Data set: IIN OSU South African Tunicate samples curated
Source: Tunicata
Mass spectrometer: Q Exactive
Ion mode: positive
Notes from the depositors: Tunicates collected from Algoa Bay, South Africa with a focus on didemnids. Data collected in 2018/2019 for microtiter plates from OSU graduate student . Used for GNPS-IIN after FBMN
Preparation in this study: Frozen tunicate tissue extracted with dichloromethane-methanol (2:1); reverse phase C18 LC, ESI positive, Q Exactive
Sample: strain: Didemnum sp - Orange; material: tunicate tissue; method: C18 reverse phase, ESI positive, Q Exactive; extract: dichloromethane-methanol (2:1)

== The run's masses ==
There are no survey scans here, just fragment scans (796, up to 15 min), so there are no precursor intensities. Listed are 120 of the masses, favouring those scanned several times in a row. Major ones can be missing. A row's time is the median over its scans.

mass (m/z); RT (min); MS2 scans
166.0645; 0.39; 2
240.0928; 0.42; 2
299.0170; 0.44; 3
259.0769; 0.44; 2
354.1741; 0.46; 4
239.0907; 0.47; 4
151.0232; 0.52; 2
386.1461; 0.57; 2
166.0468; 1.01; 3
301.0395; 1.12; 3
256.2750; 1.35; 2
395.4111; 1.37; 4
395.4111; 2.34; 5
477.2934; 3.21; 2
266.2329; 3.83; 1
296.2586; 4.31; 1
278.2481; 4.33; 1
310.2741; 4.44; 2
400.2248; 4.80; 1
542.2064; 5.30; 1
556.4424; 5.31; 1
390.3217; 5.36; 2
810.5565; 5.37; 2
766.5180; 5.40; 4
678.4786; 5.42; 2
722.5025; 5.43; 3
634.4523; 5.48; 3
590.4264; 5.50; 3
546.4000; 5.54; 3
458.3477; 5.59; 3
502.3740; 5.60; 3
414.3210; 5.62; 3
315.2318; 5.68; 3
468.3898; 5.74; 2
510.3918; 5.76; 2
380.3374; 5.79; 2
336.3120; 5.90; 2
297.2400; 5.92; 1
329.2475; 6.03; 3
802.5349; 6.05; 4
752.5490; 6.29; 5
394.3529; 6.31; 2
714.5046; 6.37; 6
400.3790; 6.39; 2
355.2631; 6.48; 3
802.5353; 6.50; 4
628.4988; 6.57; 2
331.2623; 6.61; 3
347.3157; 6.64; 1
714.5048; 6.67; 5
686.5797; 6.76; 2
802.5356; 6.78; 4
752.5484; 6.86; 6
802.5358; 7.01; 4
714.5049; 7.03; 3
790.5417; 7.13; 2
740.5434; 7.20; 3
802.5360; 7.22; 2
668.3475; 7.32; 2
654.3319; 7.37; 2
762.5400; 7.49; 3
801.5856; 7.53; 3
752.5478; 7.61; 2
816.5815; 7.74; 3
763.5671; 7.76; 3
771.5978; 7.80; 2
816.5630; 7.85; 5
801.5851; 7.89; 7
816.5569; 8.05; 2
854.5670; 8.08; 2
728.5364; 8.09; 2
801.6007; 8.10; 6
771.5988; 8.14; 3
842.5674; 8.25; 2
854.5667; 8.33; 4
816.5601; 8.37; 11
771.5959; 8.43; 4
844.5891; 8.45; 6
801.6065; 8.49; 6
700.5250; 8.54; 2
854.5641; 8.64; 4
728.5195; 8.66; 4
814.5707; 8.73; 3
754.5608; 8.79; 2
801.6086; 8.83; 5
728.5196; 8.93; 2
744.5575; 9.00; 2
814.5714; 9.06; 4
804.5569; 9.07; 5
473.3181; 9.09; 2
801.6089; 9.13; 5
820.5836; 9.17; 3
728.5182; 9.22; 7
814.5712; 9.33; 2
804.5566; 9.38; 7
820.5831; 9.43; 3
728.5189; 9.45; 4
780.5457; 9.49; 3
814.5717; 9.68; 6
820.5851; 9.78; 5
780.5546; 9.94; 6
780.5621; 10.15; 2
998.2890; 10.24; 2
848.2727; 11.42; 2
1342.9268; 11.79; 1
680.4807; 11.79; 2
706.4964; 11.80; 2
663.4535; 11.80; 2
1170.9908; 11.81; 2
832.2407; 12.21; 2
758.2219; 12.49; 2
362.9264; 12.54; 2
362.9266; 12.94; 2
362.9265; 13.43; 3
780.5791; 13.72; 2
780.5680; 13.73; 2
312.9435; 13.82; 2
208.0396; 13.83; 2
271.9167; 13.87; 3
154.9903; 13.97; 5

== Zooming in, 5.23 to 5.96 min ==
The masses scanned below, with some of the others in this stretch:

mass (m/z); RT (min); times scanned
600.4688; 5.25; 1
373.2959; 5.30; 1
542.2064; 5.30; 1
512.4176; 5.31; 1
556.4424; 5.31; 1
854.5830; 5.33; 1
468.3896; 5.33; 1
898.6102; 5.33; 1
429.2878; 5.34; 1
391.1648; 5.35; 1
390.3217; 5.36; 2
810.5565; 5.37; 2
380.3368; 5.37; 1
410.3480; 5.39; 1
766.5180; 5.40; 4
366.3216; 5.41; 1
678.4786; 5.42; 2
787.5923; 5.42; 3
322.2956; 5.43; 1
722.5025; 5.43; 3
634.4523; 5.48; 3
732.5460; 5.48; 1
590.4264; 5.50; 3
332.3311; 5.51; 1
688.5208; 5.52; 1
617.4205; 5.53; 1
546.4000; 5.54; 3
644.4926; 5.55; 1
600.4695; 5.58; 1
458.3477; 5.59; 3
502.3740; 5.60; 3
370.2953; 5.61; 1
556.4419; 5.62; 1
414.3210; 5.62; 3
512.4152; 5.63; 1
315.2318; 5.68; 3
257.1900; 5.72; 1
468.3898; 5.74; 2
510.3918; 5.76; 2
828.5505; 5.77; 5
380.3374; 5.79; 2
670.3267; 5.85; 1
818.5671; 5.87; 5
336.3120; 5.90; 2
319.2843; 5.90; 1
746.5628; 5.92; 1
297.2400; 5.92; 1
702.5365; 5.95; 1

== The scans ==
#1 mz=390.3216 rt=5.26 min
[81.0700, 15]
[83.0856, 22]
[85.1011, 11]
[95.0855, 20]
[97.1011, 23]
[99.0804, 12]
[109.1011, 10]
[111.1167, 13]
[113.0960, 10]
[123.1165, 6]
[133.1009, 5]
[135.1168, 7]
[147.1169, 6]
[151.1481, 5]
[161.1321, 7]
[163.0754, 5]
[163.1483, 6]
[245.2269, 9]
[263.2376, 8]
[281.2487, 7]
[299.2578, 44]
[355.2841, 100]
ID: Likely the lipid MG 18:1;O (C21H40O5, [M+NH4]+). Estimated probability 0.73.
Peak assignments:
  81.0700 C6H9+
  83.0856 C6H11+
  85.1011 C6H13+
  95.0855 C7H11+
  97.1011 C7H13+
  99.0804 C6H11O+
  109.1011 C8H13+
  111.1167 C8H15+
  113.0960 C7H13O+
  123.1165 C9H15+
  133.1009 C10H13+
  135.1168 C10H15+
  147.1169 C11H15+
  151.1481 C11H19+
  161.1321 C12H17+
  163.0754 C10H11O2+
  163.1483 C12H19+
  245.2269 C18H29+
  263.2376 C18H31O+
  281.2487 C18H33O2+
  299.2578 C18H35O3+
  355.2841 C21H39O4+

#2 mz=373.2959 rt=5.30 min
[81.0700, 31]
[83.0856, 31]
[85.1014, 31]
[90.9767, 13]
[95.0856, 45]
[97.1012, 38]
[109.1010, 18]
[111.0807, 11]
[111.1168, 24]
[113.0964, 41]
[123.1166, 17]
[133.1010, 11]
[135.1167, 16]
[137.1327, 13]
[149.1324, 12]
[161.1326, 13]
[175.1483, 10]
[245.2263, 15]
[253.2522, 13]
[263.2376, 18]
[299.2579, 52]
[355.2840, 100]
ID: Elutes with scan 1, and together they fit one molecule, C21H40O5, as [M+NH4]+ there and [M+H]+ here. A weak lead: MG 18:1;O, C21H40O5, [M+H]+. Estimated probability 0.73.
Peak assignments:
  81.0700 C6H9+
  83.0856 C6H11+
  85.1014 C6H13+
  95.0856 C7H11+
  97.1012 C7H13+
  109.1010 C8H13+
  111.0807 C7H11O+
  111.1168 C8H15+
  113.0964 C7H13O+
  123.1166 C9H15+
  133.1010 C10H13+
  135.1167 C10H15+
  137.1327 C10H17+
  149.1324 C11H17+
  161.1326 C12H17+
  175.1483 C13H19+
  245.2263 C18H29+
  253.2522 C17H33O+
  263.2376 C18H31O+
  299.2579 C18H35O3+
  355.2840 C21H39O4+

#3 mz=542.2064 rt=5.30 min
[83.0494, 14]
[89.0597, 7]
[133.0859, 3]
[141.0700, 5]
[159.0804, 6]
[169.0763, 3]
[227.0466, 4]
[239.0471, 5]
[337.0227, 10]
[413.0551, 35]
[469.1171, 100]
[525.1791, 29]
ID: Likely formula C25H34O8P2 ([M+NH4]+, ion C25H38NO8P2+). Estimated probability 0.73.
Peak assignments:
  83.0494 C5H7O+
  89.0597 C4H9O2+
  141.0700 C11H9+
  159.0804 C11H11O+
  227.0466 C10H12O4P+
  239.0471 C11H12O4P+
  337.0227 C11H15O8P2+
  413.0551 C17H19O8P2+
  469.1171 C21H27O8P2+
  525.1791 C25H35O8P2+

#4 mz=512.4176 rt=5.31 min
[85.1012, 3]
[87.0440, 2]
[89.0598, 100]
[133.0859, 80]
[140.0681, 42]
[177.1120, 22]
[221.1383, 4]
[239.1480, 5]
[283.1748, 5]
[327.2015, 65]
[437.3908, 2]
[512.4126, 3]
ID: Likely formula C26H54O8 ([M+NH4]+, ion C26H58NO8+). Estimated probability 0.94. Likely class: Organooxygen compounds.
Peak assignments:
  89.0598 C4H9O2+
  133.0859 C6H13O3+
  177.1120 C8H17O4+
  239.1480 C10H23O6+
  283.1748 C12H27O7+
  327.2015 C14H31O8+
  512.4126 C26H58NO8+ (precursor)

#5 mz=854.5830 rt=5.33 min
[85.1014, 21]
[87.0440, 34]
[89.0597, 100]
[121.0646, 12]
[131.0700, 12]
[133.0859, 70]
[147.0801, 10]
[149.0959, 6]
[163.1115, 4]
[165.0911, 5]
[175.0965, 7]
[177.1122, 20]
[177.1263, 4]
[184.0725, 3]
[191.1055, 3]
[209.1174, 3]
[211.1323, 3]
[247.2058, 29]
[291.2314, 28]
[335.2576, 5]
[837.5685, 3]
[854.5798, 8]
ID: Tentatively CCCCCCCCCc1ccc(OCCOCCOCCOCCOCCOCCOCCOCCOCCOCCOCCOCCOCCOCCO)cc1 or a related isomer (C43H80O15, [M+NH4]+). Estimated probability 0.52.
Peak assignments:
  85.1014 C6H13+
  87.0440 C4H7O2+
  89.0597 C4H9O2+
  121.0646 C8H9O+
  131.0700 C6H11O3+
  133.0859 C6H13O3+
  147.0801 C10H11O+
  149.0959 C10H13O+
  165.0911 C10H13O2+
  175.0965 C8H15O4+
  177.1122 C8H17O4+
  247.2058 C17H27O+
  291.2314 C19H31O2+
  335.2576 C21H35O3+
  854.5798 C43H84NO15+ (precursor)
Ranked candidates for C43H80O15 [M+NH4]+:
  33% CCCCCCCCCc1ccc(OCCOCCOCCOCCOCCOCCOCCOCCOCCOCCOCCOCCOCCOCCO)cc1
  6% CCC(C)CCC(CC)c1ccc(OCCOCCOCCOCCOCCOCCOCCOCCOCCOCCOCCOCCOCCOCCO)cc1
  4% CCCCCCC(C)(C)c1ccc(OCCOCCOCCOCCOCCOCCOCCOCCOCCOCCOCCOCCOCCOCCO)cc1
  57% something else

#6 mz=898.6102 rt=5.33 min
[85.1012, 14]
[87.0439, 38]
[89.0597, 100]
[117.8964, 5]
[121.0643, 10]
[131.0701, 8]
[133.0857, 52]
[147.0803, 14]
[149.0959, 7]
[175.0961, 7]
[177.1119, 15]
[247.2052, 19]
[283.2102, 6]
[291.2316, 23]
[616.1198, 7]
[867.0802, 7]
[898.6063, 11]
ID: Tentatively CCCCCCCCCc1ccc(OCCOCCOCCOCCOCCOCCOCCOCCOCCOCCOCCOCCOCCOCCOCCO)cc1 or a related isomer (C45H84O16, [M+NH4]+). Estimated probability 0.52.
Peak assignments:
  85.1012 C6H13+
  87.0439 C4H7O2+
  89.0597 C4H9O2+
  121.0643 C8H9O+
  131.0701 C6H11O3+
  133.0857 C6H13O3+
  147.0803 C10H11O+
  149.0959 C10H13O+
  175.0961 C8H15O4+
  177.1119 C8H17O4+
  247.2052 C17H27O+
  291.2316 C19H31O2+
  898.6063 C45H88NO16+ (precursor)
Ranked candidates for C45H84O16 [M+NH4]+:
  39% CCCCCCCCCc1ccc(OCCOCCOCCOCCOCCOCCOCCOCCOCCOCCOCCOCCOCCOCCOCCO)cc1
  4% CCC(C)CCC(CC)c1ccc(OCCOCCOCCOCCOCCOCCOCCOCCOCCOCCOCCOCCOCCOCCOCCO)cc1
  57% something else

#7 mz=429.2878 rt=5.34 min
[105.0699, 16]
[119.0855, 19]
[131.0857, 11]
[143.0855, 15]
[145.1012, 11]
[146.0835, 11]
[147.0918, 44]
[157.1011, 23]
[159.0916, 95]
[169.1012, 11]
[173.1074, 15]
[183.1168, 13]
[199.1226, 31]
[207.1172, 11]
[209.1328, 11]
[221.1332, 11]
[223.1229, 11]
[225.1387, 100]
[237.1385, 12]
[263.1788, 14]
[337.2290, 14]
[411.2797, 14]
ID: Low-mass fragments fit 173.1074 C11H13N2+, 169.1012 C13H13+, 159.0916 C10H11N2+, 157.1011 C12H13+, 147.0918 C9H11N2+, 145.1012 C11H13+, 143.0855 C11H11+, 131.0857 C10H11+, 119.0855 C9H11+, 105.0699 C8H9+. Often a marker: 159.0916 (tryptophan immonium); isomers are possible. Tentative formulas, best first: C24H37N4O3+ 0.17. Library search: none.

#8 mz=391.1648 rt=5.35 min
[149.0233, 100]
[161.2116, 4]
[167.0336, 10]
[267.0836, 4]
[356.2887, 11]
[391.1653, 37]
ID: Tentative formulas, best first: C23H23N2O4+ 0.08. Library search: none.

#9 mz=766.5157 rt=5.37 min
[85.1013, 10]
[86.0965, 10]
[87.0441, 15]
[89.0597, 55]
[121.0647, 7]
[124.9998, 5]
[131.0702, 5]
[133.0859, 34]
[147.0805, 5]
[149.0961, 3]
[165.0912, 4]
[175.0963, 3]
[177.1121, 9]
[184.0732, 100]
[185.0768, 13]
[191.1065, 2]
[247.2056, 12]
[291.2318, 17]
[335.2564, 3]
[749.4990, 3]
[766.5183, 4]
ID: Low-mass fragments fit 89.0597 C4H9O2+, 87.0441 C4H7O2+, 86.0965 C5H12N+, 85.1013 C6H13+. Often a marker: 89.0597 (polyethylene glycol unit); isomers are possible. Formula: undetermined. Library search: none.

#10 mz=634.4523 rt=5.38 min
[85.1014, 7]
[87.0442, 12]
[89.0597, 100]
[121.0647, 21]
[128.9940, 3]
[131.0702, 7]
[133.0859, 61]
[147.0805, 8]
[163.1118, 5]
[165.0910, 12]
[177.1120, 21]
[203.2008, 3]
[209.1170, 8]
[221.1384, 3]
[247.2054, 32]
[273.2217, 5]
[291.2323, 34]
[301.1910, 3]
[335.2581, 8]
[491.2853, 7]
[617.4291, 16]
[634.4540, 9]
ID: Level 2: Nonoxynol-9 | C33H60O10 | [M+NH4]+ | CCCCCCCCCc1ccc(OCCOCCOCCOCCOCCOCCOCCOCCOCCO)cc1. Compound class: Benzenoids / Phenol ethers.
Peak assignments:
  85.1014 C6H13+ (*CCCCCC)
  87.0442 C4H7O2+
  89.0597 C4H9O2+ (*CCOCCO)
  121.0647 C8H9O+
  131.0702 C6H11O3+
  133.0859 C6H13O3+ (*CCOCCOCCO)
  147.0805 C10H11O+
  163.1118 C11H15O+
  165.0910 C10H13O2+
  177.1120 C8H17O4+ (*CCOCCOCCOCCO)
  209.1170 C12H17O3+
  221.1384 C10H21O5+ (*CCOCCOCCOCCOCCO)
  247.2054 C17H27O+ (*CCOc1ccc(CCCCCCCCC)cc1)
  273.2217 C19H29O+
  291.2323 C19H31O2+ (*CCOCCOc1ccc(CCCCCCCCC)cc1)
  335.2581 C21H35O3+ (*CCOCCOCCOc1ccc(CCCCCCCCC)cc1)
  491.2853 C24H43O10+ (*c1ccc(OCCOCCOCCOCCOCCOCCOCCOCCOCCO)cc1)
  617.4291 C33H61O10+
  634.4540 C33H64NO10+ (precursor)

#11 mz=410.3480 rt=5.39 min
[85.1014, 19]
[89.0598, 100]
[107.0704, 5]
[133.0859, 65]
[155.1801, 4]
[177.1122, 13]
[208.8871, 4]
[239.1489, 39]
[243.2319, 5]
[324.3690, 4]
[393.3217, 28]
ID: Tentatively 2-[2-[2-[2-(2-undecoxyethoxy)ethoxy]ethoxy]ethoxy]ethanol, CCCCCCCCCCCOCCOCCOCCOCCOCCO or a related isomer (C21H44O6, [M+NH4]+). Estimated probability 0.66. Likely class: Organooxygen compounds.
Peak assignments:
  85.1014 C6H13+
  107.0704 C4H11O3+
  155.1801 C11H23+
  239.1489 C10H23O6+
  393.3217 C21H45O6+

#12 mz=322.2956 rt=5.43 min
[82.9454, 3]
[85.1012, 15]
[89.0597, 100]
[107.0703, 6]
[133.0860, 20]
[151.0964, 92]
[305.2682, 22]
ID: Tentatively 2-[2-(2-undecoxyethoxy)ethoxy]ethanol, CCCCCCCCCCCOCCOCCOCCO or a related isomer (C17H36O4, [M+NH4]+). Estimated probability 0.69. Likely class: Organooxygen compounds.
Peak assignments:
  85.1012 C6H13+
  107.0703 C4H11O3+
  151.0964 C6H15O4+
  305.2682 C17H37O4+

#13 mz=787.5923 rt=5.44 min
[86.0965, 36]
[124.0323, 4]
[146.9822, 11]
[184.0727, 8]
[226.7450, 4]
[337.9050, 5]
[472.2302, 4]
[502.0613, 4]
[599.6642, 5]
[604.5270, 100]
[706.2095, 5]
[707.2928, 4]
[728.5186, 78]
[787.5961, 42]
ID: Tentative composition C39H83N2O13+. Another ion of the same compound would help confirm this. Estimated probability 0.52.
Peak assignments:
  86.0965 C5H12N+
  728.5186 C36H74NO13+
  787.5961 C39H83N2O13+ (precursor)

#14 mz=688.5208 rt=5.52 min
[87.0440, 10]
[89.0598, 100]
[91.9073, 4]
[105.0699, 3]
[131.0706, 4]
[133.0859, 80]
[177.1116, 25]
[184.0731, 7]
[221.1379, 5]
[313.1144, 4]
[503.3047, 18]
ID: Likely formula C34H70O12 ([M+NH4]+, ion C34H74NO12+). Estimated probability 0.88. Likely class: Organooxygen compounds.
Peak assignments:
  87.0440 C4H7O2+
  89.0598 C4H9O2+
  131.0706 C6H11O3+
  133.0859 C6H13O3+
  177.1116 C8H17O4+
  221.1379 C10H21O5+
  503.3047 C22H47O12+
Ranked candidates for C34H70O12 [M+NH4]+:
  36% CCCCCCCCCCCCOCCOCCOCCOCCOCCOCCOCCOCCOCCOCCOCCO
  4% CCCCCCCCCCC(C)OCCOCCOCCOCCOCCOCCOCCOCCOCCOCCOCCO (in silico)
  60% something else

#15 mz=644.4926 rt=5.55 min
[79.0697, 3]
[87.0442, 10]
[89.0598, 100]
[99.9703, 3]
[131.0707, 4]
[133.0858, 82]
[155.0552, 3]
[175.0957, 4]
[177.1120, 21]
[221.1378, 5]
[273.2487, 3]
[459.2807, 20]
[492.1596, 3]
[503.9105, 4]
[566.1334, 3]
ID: Likely formula C32H66O11 ([M+NH4]+, ion C32H70NO11+). Estimated probability 0.89. Likely class: Organooxygen compounds.
Peak assignments:
  87.0442 C4H7O2+
  89.0598 C4H9O2+
  131.0707 C6H11O3+
  133.0858 C6H13O3+
  177.1120 C8H17O4+
  221.1378 C10H21O5+
  459.2807 C20H43O11+
Ranked candidates for C32H66O11 [M+NH4]+:
  37% CCCCCCCCCCCCOCCOCCOCCOCCOCCOCCOCCOCCOCCOCCO
  6% CC(C)CC(C)CC(CC(C)C)OCCOCCOCCOCCOCCOCCOCCOCCOCCOCCO
  4% CCCCCCCCCCC(C)OCCOCCOCCOCCOCCOCCOCCOCCOCCOCCO (in silico)
  53% something else

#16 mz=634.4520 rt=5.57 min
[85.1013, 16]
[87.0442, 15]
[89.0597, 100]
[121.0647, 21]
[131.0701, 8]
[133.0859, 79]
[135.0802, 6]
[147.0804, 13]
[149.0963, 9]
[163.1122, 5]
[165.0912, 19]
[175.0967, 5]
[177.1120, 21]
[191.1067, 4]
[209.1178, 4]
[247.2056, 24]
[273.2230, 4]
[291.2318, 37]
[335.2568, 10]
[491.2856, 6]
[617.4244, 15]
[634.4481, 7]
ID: [M+NH4]+, C33H60O10, CCCCCCCCCc1ccc(OCCOCCOCCOCCOCCOCCOCCOCCOCCO)cc1, Nonoxynol-9 [level 2]. Belongs to Phenol ethers.
Peak assignments:
  85.1013 C6H13+ (*CCCCCC)
  87.0442 C4H7O2+
  89.0597 C4H9O2+ (*CCOCCO)
  121.0647 C8H9O+
  131.0701 C6H11O3+
  133.0859 C6H13O3+ (*CCOCCOCCO)
  135.0802 C9H11O+
  147.0804 C10H11O+
  149.0963 C10H13O+
  163.1122 C11H15O+
  165.0912 C10H13O2+
  175.0967 C8H15O4+
  177.1120 C8H17O4+ (*CCOCCOCCOCCO)
  191.1067 C12H15O2+
  209.1178 C12H17O3+
  247.2056 C17H27O+ (*CCOc1ccc(CCCCCCCCC)cc1)
  291.2318 C19H31O2+ (*CCOCCOc1ccc(CCCCCCCCC)cc1)
  335.2568 C21H35O3+ (*CCOCCOCCOc1ccc(CCCCCCCCC)cc1)
  491.2856 C24H43O10+ (*c1ccc(OCCOCCOCCOCCOCCOCCOCCOCCOCCO)cc1)
  617.4244 C33H61O10+
  634.4481 C33H64NO10+ (precursor)

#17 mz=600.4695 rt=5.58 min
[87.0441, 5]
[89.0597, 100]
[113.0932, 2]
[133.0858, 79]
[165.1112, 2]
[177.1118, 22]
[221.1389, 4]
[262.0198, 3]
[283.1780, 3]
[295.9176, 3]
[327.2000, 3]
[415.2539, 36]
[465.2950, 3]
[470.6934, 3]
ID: Likely Polidocanol, CCCCCCCCCCCCOCCOCCOCCOCCOCCOCCOCCOCCOCCO or a close isomer (C30H62O10, [M+NH4]+). Estimated probability 0.86. Likely class: Organooxygen compounds.
Peak assignments:
  87.0441 C4H7O2+
  89.0597 C4H9O2+
  133.0858 C6H13O3+
  177.1118 C8H17O4+
  415.2539 C18H39O10+

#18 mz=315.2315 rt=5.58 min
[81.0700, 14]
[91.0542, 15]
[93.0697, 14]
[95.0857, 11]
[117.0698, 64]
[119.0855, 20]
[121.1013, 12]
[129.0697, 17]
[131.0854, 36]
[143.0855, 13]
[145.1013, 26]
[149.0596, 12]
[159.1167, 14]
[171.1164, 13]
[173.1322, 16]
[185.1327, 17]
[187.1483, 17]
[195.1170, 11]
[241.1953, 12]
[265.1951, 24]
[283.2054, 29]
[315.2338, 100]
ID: A weak lead: FA 20:5;O methyl ester, C21H32O3, [M+H-H2O]+. Estimated probability 0.83.
Peak assignments:
  81.0700 C6H9+
  91.0542 C7H7+
  93.0697 C7H9+
  95.0857 C7H11+
  117.0698 C9H9+
  119.0855 C9H11+
  121.1013 C9H13+
  129.0697 C10H9+
  131.0854 C10H11+
  143.0855 C11H11+
  145.1013 C11H13+
  149.0596 C9H9O2+
  159.1167 C12H15+
  171.1164 C13H15+
  173.1322 C13H17+
  185.1327 C14H17+
  187.1483 C14H19+
  241.1953 C18H25+
  265.1951 C20H25+
  283.2054 C20H27O+
  315.2338 C21H31O2+ (precursor)

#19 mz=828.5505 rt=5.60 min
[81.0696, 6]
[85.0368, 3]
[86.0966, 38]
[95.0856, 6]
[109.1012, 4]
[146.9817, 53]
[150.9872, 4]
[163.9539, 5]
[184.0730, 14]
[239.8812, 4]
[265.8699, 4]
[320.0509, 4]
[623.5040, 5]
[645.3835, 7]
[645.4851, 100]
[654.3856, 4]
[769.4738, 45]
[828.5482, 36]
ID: Likely formula C46H80NO8P ([M+Na]+, ion C46H80NNaO8P+). Estimated probability 0.94. Likely class: Glycerophospholipids.
Peak assignments:
  81.0696 C6H9+
  86.0966 C5H12N+
  95.0856 C7H11+
  146.9817 C2H5NaO4P+
  654.3856 C36H58NNaO6P+
  769.4738 C43H71NaO8P+
  828.5482 C46H80NNaO8P+ (precursor)

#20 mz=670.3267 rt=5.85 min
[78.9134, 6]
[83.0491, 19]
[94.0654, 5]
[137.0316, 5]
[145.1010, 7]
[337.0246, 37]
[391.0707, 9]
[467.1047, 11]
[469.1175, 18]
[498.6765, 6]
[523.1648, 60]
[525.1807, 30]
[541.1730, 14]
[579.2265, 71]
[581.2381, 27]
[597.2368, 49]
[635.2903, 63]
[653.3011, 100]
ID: Tentative composition C33H54NO9P2+. Estimated probability 0.58.
Peak assignments:
  83.0491 C5H7O+
  145.1010 C11H13+
  391.0707 C15H21O8P2+
  469.1175 C21H27O8P2+
  525.1807 C25H35O8P2+
  541.1730 C25H35O9P2+
  597.2368 C29H43O9P2+
  635.2903 C33H49O8P2+
  653.3011 C33H51O9P2+

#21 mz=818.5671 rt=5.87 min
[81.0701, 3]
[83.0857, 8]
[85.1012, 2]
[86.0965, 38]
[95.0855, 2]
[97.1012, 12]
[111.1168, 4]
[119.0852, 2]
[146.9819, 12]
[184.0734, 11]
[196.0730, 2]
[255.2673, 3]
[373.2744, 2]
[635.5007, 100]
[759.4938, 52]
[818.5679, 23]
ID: Likely formula C45H82NO8P ([M+Na]+, ion C45H82NNaO8P+). Estimated probability 0.82. Likely class: Glycerophospholipids.
Peak assignments:
  83.0857 C6H11+
  86.0965 C5H12N+
  97.1012 C7H13+
  111.1168 C8H15+
  146.9819 C2H5NaO4P+
  759.4938 C42H73NaO8P+
  818.5679 C45H82NNaO8P+ (precursor)

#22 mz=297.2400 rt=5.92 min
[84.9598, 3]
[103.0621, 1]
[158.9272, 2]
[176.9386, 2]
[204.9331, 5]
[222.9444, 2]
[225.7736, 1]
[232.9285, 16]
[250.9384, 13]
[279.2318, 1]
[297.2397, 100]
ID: Likely inorganic or metal-containing ion. Estimated probability 0.80.

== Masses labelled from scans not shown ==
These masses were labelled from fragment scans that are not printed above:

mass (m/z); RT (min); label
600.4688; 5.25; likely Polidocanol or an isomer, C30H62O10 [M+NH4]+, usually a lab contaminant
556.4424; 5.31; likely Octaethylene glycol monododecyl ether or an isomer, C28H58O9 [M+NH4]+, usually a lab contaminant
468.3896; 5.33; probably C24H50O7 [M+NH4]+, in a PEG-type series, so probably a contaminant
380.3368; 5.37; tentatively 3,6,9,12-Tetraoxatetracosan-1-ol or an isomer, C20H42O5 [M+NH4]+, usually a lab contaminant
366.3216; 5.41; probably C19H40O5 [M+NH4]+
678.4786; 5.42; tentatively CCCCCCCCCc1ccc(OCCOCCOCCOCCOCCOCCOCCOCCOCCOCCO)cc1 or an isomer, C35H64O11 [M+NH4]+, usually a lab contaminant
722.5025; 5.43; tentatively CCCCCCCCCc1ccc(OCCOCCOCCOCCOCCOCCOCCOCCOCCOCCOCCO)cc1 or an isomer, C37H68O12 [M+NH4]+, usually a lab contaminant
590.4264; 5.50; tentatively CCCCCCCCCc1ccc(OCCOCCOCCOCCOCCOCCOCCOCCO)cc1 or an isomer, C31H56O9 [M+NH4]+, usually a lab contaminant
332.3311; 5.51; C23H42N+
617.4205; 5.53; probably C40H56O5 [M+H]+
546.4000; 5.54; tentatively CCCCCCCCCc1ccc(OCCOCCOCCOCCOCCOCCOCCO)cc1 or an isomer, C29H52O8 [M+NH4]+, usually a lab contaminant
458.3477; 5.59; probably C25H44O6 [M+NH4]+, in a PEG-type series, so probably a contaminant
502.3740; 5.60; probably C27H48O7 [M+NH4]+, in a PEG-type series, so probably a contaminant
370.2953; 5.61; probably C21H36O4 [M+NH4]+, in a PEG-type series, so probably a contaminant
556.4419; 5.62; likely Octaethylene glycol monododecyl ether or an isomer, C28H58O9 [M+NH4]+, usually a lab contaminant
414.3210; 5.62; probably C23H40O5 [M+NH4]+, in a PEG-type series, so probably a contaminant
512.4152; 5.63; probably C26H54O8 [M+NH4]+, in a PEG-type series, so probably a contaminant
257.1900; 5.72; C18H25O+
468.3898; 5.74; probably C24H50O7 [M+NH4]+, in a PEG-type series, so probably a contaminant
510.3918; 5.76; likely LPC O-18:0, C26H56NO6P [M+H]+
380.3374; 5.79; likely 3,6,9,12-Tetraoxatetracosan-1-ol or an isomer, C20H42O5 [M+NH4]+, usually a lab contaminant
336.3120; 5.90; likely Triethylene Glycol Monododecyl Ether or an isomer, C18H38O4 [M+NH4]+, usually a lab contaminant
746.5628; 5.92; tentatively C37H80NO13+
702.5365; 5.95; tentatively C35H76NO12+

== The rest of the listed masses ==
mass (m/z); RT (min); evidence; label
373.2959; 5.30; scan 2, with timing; probably [M+H]+ of the molecule that gives 390.3217 (likely MG 18:1;O)
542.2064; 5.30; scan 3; probably C25H34O8P2 [M+NH4]+
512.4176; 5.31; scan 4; probably C26H54O8 [M+NH4]+, in a PEG-type series, so probably a contaminant
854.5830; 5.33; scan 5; tentatively CCCCCCCCCc1ccc(OCCOCCOCCOCCOCCOCCOCCOCCOCCOCCOCCOCCOCCOCCO)cc1 or an isomer, C43H80O15 [M+NH4]+, usually a lab contaminant
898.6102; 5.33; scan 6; tentatively CCCCCCCCCc1ccc(OCCOCCOCCOCCOCCOCCOCCOCCOCCOCCOCCOCCOCCOCCOCCO)cc1 or an isomer, C45H84O16 [M+NH4]+, usually a lab contaminant
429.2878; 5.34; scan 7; not assigned
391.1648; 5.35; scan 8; not assigned
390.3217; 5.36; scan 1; likely MG 18:1;O, C21H40O5 [M+NH4]+
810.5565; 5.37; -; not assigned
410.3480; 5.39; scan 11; tentatively 2-[2-[2-[2-(2-undecoxyethoxy)ethoxy]ethoxy]ethoxy]ethanol or an isomer, C21H44O6 [M+NH4]+, usually a lab contaminant
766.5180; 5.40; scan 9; not assigned
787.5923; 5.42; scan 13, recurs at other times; tentatively C39H83N2O13+ (perhaps background, or a peak's tail)
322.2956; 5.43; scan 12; tentatively 2-[2-(2-undecoxyethoxy)ethoxy]ethanol or an isomer, C17H36O4 [M+NH4]+, usually a lab contaminant
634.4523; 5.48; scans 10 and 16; putatively Nonoxynol-9, C33H60O10 [M+NH4]+, usually a lab contaminant
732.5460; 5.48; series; probably a PEG-type polymer or detergent, one of a series with steps of C2H4O
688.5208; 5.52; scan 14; probably C34H70O12 [M+NH4]+, in a PEG-type series, so probably a contaminant
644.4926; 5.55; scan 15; probably C32H66O11 [M+NH4]+, in a PEG-type series, so probably a contaminant
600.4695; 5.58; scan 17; likely Polidocanol or an isomer, C30H62O10 [M+NH4]+, usually a lab contaminant
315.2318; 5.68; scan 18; tentatively FA 20:5;O methyl ester, C21H32O3 [M+H-H2O]+
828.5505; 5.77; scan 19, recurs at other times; probably C46H80NO8P [M+Na]+ (perhaps background, or a peak's tail)
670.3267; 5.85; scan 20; tentatively C33H54NO9P2+
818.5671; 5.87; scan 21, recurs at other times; probably C45H82NO8P [M+Na]+ (perhaps background, or a peak's tail)
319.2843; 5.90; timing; probably [M+H]+ of the molecule that gives 336.3120 (likely Triethylene Glycol Monododecyl Ether or an isomer), usually a lab contaminant
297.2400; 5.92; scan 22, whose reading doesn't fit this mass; not assigned

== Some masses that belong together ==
- At 5.36 min, 2 masses probably come from one molecule, likely MG 18:1;O (C21H40O5): 390.3217 [M+NH4]+ and 373.2959 [M+H]+.
- At 5.90 min, 2 masses probably come from one molecule, likely Triethylene Glycol Monododecyl Ether or an isomer (C18H38O4), usually a lab contaminant: 336.3120 [M+NH4]+ and 319.2843 [M+H]+.